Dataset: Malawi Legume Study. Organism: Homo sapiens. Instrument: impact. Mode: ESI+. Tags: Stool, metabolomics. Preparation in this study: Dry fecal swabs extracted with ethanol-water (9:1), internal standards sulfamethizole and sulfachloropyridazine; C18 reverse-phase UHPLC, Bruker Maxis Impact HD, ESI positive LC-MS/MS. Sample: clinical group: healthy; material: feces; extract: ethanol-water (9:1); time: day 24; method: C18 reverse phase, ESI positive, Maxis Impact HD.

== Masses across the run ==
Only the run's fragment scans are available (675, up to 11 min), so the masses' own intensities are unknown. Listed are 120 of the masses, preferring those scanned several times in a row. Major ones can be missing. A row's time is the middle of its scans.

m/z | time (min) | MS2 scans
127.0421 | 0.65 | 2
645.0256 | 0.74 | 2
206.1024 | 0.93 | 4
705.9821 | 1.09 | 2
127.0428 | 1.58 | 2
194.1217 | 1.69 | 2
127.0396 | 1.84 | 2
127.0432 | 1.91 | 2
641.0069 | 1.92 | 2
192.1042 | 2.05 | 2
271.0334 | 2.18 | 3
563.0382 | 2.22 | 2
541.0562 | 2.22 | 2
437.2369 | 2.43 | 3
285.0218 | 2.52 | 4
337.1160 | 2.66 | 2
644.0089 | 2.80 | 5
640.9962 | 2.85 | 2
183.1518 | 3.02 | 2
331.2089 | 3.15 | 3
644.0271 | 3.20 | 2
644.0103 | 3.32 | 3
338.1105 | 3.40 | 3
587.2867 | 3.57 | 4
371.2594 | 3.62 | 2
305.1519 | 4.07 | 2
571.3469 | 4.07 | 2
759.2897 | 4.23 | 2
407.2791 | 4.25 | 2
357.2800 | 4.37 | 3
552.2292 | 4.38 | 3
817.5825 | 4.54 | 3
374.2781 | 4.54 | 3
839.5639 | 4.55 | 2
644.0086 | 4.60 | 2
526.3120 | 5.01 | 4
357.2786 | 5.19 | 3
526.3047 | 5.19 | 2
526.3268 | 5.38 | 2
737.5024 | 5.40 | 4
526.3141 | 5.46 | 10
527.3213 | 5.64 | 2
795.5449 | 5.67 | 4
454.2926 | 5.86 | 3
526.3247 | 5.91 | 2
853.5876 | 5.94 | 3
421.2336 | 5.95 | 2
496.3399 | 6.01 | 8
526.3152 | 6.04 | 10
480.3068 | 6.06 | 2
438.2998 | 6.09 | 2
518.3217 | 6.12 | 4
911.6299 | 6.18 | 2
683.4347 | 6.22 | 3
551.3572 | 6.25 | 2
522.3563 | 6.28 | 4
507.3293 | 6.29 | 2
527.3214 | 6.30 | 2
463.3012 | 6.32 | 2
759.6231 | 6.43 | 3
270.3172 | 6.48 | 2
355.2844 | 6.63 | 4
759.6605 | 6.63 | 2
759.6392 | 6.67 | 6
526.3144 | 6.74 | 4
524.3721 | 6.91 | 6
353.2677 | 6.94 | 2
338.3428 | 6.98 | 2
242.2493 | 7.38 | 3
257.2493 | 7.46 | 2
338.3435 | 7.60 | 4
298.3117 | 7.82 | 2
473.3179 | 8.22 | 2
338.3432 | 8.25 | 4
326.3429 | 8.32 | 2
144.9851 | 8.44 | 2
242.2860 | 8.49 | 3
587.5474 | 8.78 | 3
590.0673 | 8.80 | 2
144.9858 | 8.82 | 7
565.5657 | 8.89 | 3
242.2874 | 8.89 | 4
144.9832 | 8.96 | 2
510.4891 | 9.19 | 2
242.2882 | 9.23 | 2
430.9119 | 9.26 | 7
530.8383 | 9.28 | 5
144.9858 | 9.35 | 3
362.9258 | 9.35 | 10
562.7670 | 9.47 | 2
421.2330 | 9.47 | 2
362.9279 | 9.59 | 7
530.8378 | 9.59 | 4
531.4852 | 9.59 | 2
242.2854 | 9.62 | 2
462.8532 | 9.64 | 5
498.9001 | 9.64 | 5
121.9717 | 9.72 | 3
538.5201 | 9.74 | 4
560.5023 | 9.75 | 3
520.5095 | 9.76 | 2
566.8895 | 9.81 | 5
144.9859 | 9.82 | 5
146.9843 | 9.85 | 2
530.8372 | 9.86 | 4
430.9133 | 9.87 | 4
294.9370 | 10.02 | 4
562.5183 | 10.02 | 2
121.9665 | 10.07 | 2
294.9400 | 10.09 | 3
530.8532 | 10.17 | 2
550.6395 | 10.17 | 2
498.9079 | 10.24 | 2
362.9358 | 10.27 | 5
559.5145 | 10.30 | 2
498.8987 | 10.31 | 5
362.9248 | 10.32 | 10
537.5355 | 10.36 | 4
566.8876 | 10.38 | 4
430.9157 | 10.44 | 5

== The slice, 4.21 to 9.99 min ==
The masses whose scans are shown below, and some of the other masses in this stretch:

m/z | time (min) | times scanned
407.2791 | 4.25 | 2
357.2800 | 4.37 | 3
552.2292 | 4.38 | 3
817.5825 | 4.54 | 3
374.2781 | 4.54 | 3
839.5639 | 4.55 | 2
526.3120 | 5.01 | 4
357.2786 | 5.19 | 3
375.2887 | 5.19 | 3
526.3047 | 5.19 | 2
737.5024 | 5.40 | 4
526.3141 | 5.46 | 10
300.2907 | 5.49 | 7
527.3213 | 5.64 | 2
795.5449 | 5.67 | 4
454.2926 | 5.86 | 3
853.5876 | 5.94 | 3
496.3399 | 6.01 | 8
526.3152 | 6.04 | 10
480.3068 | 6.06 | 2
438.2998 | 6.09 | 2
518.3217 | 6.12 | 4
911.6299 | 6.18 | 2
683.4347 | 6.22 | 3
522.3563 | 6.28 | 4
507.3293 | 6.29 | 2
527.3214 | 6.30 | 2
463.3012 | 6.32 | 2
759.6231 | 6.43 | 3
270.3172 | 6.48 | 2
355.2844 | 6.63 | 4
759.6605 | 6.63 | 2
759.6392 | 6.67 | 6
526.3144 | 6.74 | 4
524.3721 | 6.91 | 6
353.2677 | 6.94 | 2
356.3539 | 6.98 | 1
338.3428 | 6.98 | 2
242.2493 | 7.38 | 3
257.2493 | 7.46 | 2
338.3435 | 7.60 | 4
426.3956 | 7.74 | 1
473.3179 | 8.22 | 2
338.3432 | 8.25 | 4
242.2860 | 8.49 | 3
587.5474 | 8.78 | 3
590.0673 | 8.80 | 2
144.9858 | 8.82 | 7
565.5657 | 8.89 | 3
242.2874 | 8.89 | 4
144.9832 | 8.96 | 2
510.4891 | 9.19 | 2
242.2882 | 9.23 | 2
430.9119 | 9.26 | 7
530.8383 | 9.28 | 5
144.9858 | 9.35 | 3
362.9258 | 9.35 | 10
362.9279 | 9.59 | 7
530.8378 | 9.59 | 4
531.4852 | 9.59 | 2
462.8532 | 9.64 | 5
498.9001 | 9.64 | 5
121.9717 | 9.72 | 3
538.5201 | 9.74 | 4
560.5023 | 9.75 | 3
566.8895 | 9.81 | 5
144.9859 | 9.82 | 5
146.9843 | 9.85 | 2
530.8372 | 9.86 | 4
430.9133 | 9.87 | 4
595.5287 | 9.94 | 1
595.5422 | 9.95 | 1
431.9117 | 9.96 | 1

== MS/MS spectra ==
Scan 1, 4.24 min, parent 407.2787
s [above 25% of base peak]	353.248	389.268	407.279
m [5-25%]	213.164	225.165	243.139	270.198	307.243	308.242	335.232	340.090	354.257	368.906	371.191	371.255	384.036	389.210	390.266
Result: Ion formula C24H39O5+; adduct and structure open. Class: Steroids and steroid derivatives.
Fragment ions: 213.164: C16H21+; 307.243: C23H31+; 353.248: C24H33O2+; 389.268: C24H37O4+; 407.279: precursor

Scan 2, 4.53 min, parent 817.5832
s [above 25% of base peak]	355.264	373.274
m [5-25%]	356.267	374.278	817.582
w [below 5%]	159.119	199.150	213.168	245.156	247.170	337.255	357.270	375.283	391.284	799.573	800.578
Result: Ion formula C48H81O10+; adduct and structure open. Class: Steroids and steroid derivatives.
Fragment ions: 337.255: C24H33O+; 355.264: C24H35O2+; 373.274: C24H37O3+; 391.284: C24H39O4+; 799.573: C48H79O9+; 817.582: precursor

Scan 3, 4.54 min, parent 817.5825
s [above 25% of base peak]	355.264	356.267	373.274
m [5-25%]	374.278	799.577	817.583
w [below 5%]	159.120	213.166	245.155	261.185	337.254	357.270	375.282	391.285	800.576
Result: Ion formula C48H81O10+; adduct and structure open. Class: Steroids and steroid derivatives.
Fragment ions: 245.155: C16H21O2+; 337.254: C24H33O+; 355.264: C24H35O2+; 373.274: C24H37O3+; 391.285: C24H39O4+; 799.577: C48H79O9+; 817.583: precursor

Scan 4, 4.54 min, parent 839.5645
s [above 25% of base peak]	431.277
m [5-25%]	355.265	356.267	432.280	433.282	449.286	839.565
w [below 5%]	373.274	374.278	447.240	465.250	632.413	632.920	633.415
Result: Ion formula C48H80NaO10+; adduct and structure open. Class: Steroids and steroid derivatives.
Fragment ions: 355.265: C24H35O2+; 839.565: precursor

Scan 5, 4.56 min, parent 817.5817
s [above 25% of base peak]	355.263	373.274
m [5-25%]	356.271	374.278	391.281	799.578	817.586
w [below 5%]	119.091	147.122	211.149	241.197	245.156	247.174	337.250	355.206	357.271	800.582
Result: Ion formula C48H81O10+; adduct and structure open. Class: Steroids and steroid derivatives.
Fragment ions: 355.263: C24H35O2+; 373.274: C24H37O3+; 799.578: C48H79O9+; 817.586: precursor

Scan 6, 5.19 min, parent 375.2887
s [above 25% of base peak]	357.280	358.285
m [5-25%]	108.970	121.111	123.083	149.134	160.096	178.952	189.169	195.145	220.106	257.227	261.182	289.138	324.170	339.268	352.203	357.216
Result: Ion formula C24H39O3+; adduct and structure open.
Fragment ions: 257.227: C19H29+; 339.268: C24H35O+; 357.280: C24H37O2+

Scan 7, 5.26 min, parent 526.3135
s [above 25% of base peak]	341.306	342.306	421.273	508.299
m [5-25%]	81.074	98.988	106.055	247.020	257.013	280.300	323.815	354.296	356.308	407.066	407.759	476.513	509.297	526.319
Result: Ion formula C24H49NO9P+; adduct and structure open. Class: Glycerophospholipids.
Fragment ions: 280.300: C19H38N+; 341.306: C21H41O3+; 421.273: C21H42O6P+; 526.319: precursor

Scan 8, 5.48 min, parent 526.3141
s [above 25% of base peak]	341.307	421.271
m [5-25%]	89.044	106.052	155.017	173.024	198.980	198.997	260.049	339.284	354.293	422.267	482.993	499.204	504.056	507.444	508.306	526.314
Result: Ion formula C24H49NO9P+; adduct and structure open. Class: Glycerophospholipids.
Fragment ions: 198.980: C7H4O5P+; 341.307: C21H41O3+; 421.271: C21H42O6P+; 422.267: C20H41NO6P+; 508.306: C24H47NO8P+; 526.314: precursor

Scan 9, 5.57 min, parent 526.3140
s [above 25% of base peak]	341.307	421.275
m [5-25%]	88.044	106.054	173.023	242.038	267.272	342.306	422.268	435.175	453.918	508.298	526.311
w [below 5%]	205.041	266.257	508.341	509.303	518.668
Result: Ion formula C24H49NO9P+; adduct and structure open. Class: Glycerophospholipids.
Fragment ions: 341.307: C21H41O3+; 421.275: C21H42O6P+; 422.268: C20H41NO6P+; 526.311: precursor

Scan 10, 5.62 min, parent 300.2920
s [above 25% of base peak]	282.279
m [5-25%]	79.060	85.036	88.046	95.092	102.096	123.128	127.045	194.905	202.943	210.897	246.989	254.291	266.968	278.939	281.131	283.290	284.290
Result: Ion formula C18H38NO2+; adduct and structure open.
Fragment ions: 282.279: C18H36NO+

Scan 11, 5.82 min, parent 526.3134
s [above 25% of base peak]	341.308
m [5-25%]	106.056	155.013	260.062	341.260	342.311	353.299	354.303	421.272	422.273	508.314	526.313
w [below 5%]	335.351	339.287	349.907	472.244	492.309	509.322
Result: Ion formula C24H49NO9P+; adduct and structure open. Class: Glycerophospholipids.
Fragment ions: 339.287: C21H39O3+; 341.308: C21H41O3+; 354.303: C21H40NO3+; 421.272: C21H42O6P+; 526.313: precursor

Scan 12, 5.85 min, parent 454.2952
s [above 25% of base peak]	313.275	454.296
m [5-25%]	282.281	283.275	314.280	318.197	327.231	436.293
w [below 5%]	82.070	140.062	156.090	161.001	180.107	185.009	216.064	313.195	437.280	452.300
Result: lysophosphatidylethanolamine; LPE 16:0; C21H44NO7P; [M+H]+.
Fragment ions: 282.281: C18H36NO+; 313.275: C19H37O3+; 327.231: C15H36O5P+; 454.296: precursor

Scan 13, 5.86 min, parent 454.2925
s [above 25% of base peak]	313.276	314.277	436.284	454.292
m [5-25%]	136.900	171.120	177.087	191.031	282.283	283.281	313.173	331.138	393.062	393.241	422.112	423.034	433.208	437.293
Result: LPE 16:0, C21H44NO7P, [M+H]+; lysophosphatidylethanolamine by its class-specific fragments. The spectrum gives chain length, not branching or attachment site.
Fragment ions: 191.031: C3H12O7P+; 393.241: C19H38O6P+; 436.284: C21H43NO6P+; 454.292: precursor

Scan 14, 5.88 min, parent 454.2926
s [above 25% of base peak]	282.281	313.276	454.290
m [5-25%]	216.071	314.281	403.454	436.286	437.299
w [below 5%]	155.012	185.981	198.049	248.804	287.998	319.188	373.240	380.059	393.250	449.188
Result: Lipid: LPE 16:0 (C21H44NO7P, [M+H]+).
Fragment ions: 282.281: C18H36NO+; 313.276: C19H37O3+; 454.290: precursor

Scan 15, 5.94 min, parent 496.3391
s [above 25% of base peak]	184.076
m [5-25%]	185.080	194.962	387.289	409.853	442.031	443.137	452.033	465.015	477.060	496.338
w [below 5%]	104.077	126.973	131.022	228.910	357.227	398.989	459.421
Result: Ion formula C24H51NO7P+; adduct and structure open. Class: Glycerophospholipids.
Fragment ions: 184.076: C12H10NO+; 496.338: precursor

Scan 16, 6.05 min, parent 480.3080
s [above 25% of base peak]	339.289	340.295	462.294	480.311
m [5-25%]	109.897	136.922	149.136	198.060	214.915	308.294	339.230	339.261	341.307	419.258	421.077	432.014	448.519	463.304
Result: LPE 18:1, C23H46NO7P, [M+H]+; lysophosphatidylethanolamine by its class-specific fragments.
Fragment ions: 308.294: C20H38NO+; 339.230: C16H36O5P+; 339.289: C21H39O3+; 341.307: C21H41O3+; 419.258: C21H40O6P+; 480.311: precursor

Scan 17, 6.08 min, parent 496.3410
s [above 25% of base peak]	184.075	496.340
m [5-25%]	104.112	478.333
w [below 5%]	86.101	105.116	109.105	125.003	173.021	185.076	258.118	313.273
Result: LPC 16:0, C24H51NO7P, [M]+ (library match). (lysophosphatidylcholine).
Fragment ions: 184.075: C12H10NO+; 313.273: C19H37O3+; 496.340: precursor

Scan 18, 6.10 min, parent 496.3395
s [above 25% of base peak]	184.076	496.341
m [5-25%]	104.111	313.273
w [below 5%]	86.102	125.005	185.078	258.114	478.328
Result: Ion formula C24H51NO7P+; adduct and structure open. Class: Glycerophospholipids.
Fragment ions: 184.076: C12H10NO+; 313.273: C19H37O3+; 478.328: C24H49NO6P+; 496.341: precursor

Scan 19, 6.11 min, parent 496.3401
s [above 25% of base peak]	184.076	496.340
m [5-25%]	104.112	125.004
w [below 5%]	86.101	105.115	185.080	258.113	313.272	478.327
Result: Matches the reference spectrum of LPC 16:0: C24H51NO7P, ion [M]+. Compound class: lysophosphatidylcholine.
Fragment ions: 184.076: C12H10NO+; 313.272: C19H37O3+; 478.327: C24H49NO6P+; 496.340: precursor

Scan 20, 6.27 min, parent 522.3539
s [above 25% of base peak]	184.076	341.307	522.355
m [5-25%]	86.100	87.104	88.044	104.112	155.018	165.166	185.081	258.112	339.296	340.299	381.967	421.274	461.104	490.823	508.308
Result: Ion formula C26H53NO7P+; adduct and structure open. Class: Glycerophospholipids.
Fragment ions: 184.076: C12H10NO+; 340.299: C24H38N+; 421.274: C21H42O6P+; 522.355: precursor

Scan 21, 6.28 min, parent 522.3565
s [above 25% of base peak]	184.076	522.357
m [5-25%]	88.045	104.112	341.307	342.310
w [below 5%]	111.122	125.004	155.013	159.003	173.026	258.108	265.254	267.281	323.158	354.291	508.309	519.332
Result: Ion formula C26H53NO7P+; adduct and structure open. Class: Glycerophospholipids.
Fragment ions: 184.076: C12H10NO+; 258.108: C8H21NO6P+; 265.254: C18H33O+; 341.307: C21H41O3+; 522.357: precursor

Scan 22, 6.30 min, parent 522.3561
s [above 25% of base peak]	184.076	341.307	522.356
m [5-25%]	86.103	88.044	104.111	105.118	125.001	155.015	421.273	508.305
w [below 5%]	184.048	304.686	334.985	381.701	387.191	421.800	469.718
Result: Ion formula C26H53NO7P+; adduct and structure open. Class: Glycerophospholipids.
Fragment ions: 125.001: C2H6O4P+; 184.076: C12H10NO+; 341.307: C21H41O3+; 421.273: C21H42O6P+; 522.356: precursor

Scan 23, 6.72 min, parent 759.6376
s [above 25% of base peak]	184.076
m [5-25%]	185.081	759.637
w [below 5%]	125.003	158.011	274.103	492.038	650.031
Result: Ion C43H88N2O6P+, likely [M+H]+ of C43H87N2O6P; structure open. Class: Sphingolipids.
Fragment ions: 184.076: C12H10NO+; 759.637: precursor

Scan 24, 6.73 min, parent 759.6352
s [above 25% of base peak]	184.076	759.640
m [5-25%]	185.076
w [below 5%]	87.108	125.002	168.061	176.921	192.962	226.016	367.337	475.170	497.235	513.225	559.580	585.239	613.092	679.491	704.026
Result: Ion C43H88N2O6P+, likely [M+H]+ of C43H87N2O6P; structure open. Class: Sphingolipids.
Fragment ions: 184.076: C12H10NO+; 759.640: precursor

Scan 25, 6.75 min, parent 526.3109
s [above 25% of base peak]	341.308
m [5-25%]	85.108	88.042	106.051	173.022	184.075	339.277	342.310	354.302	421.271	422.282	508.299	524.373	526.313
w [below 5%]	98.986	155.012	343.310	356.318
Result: Ion formula C24H49NO9P+; adduct and structure open. Class: Glycerophospholipids.
Fragment ions: 106.051: C3H8NO3+; 184.075: C12H10NO+; 341.308: C21H41O3+; 354.302: C21H40NO3+; 356.318: C21H42NO3+; 421.271: C21H42O6P+; 526.313: precursor

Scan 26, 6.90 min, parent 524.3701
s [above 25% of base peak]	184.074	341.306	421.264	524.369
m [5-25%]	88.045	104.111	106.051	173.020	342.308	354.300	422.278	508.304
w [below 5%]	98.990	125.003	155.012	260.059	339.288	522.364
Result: Ion formula C26H55NO7P+; adduct and structure open. Class: Glycerophospholipids.
Fragment ions: 173.020: C3H10O6P+; 339.288: C21H39O3+; 341.306: C21H41O3+; 354.300: C21H40NO3+

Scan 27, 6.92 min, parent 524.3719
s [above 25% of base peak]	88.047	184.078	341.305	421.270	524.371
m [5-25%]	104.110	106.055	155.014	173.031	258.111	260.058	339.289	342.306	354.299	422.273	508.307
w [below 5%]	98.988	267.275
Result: Ion formula C26H55NO7P+; adduct and structure open. Class: Glycerophospholipids.
Fragment ions: 339.289: C21H39O3+; 341.305: C21H41O3+; 354.299: C21H40NO3+; 421.270: C21H42O6P+; 524.371: precursor

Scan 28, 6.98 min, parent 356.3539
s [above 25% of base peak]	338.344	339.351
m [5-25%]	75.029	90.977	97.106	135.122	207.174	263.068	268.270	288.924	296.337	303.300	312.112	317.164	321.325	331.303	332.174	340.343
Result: Ion formula C22H46NO2+; adduct and structure open.
Fragment ions: 338.344: C22H44NO+

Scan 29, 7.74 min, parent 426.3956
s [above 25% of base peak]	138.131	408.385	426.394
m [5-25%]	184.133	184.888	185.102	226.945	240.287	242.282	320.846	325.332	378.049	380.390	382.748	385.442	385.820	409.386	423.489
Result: Ion formula C26H52NO3+; adduct and structure open.
Fragment ions: 184.133: C10H18NO2+; 380.390: C25H50NO+; 408.385: C26H50NO2+; 426.394: precursor

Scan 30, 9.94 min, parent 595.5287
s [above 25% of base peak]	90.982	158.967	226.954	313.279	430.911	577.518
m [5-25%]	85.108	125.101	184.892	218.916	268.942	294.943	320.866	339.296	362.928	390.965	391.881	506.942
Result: Best ion formula, uncertain: C37H71O5+. Some main peaks are unassigned, so the spectrum may be mixed.

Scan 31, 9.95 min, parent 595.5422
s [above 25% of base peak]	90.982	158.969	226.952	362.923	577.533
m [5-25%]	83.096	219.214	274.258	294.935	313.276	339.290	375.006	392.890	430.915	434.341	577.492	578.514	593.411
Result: Mass differences fit H2O to 577.533.

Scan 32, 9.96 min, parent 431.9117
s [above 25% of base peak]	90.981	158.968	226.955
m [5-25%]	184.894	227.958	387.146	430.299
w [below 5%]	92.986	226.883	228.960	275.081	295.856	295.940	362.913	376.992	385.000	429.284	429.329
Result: Likely inorganic or metal-containing ion.

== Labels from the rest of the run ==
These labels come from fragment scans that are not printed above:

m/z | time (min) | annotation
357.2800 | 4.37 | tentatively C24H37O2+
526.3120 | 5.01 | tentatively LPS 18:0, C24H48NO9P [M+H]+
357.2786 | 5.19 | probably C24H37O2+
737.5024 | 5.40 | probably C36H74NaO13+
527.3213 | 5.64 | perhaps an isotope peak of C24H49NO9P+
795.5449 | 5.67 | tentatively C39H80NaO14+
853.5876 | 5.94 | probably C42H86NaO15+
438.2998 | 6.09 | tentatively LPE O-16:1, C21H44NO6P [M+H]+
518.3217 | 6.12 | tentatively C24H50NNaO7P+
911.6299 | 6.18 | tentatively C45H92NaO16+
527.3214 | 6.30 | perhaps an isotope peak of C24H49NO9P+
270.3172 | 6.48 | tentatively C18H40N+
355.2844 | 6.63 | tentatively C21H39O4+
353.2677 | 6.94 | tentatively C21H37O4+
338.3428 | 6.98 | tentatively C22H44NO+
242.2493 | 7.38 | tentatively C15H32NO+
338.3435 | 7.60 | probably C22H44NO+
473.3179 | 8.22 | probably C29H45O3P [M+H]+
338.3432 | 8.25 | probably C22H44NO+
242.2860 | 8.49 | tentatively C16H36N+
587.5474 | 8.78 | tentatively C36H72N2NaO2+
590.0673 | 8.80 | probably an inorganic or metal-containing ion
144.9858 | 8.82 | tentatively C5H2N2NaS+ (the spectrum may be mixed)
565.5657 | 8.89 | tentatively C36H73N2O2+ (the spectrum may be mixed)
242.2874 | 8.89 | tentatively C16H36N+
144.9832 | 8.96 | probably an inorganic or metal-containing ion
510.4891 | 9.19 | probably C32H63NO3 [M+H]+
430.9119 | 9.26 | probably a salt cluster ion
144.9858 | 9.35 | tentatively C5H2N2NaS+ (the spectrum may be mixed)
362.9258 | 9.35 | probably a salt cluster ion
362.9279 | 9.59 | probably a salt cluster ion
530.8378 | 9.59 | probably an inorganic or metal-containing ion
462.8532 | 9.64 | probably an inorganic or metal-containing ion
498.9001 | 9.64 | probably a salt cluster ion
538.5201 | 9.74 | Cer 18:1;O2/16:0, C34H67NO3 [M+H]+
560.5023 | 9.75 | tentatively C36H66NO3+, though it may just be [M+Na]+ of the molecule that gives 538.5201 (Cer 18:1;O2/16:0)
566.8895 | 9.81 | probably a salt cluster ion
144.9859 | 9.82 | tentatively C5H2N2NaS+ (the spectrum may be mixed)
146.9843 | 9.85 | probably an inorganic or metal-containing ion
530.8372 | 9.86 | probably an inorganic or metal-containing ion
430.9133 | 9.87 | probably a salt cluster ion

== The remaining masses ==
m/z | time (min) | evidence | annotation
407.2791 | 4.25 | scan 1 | C24H39O5+
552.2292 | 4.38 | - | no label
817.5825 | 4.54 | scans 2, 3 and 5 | C48H81O10+
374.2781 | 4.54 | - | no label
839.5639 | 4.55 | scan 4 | C48H80NaO10+
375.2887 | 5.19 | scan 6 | C24H39O3+
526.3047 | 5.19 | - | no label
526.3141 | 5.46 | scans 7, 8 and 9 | C24H49NO9P+
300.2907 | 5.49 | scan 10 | C18H38NO2+
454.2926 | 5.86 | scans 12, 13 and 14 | LPE 16:0, C21H44NO7P [M+H]+
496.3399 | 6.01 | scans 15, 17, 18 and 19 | putatively LPC 16:0, C24H51NO7P [M]+
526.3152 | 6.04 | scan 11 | C24H49NO9P+
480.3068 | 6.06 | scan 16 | LPE 18:1, C23H46NO7P [M+H]+
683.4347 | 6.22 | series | likely an ethoxylated polymer, in a series 44.026 Da apart in neutral mass
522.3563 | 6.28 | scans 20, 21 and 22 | C26H53NO7P+
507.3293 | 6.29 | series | likely an ethoxylated polymer, in a series 44.026 Da apart in neutral mass
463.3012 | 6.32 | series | likely an ethoxylated polymer, in a series 44.026 Da apart in neutral mass
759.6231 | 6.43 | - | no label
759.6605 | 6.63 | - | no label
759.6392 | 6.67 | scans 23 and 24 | probably C43H87N2O6P [M+H]+
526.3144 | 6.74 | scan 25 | C24H49NO9P+
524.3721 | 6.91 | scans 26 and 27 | C26H55NO7P+
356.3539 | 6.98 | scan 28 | C22H46NO2+
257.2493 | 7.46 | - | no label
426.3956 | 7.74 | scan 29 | C26H52NO3+
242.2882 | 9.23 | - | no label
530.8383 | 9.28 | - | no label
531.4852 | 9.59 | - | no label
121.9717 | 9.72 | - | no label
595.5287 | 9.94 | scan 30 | tentatively C37H71O5+ (the spectrum may be mixed)
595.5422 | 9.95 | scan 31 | no label
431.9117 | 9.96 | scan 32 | probably an inorganic or metal-containing ion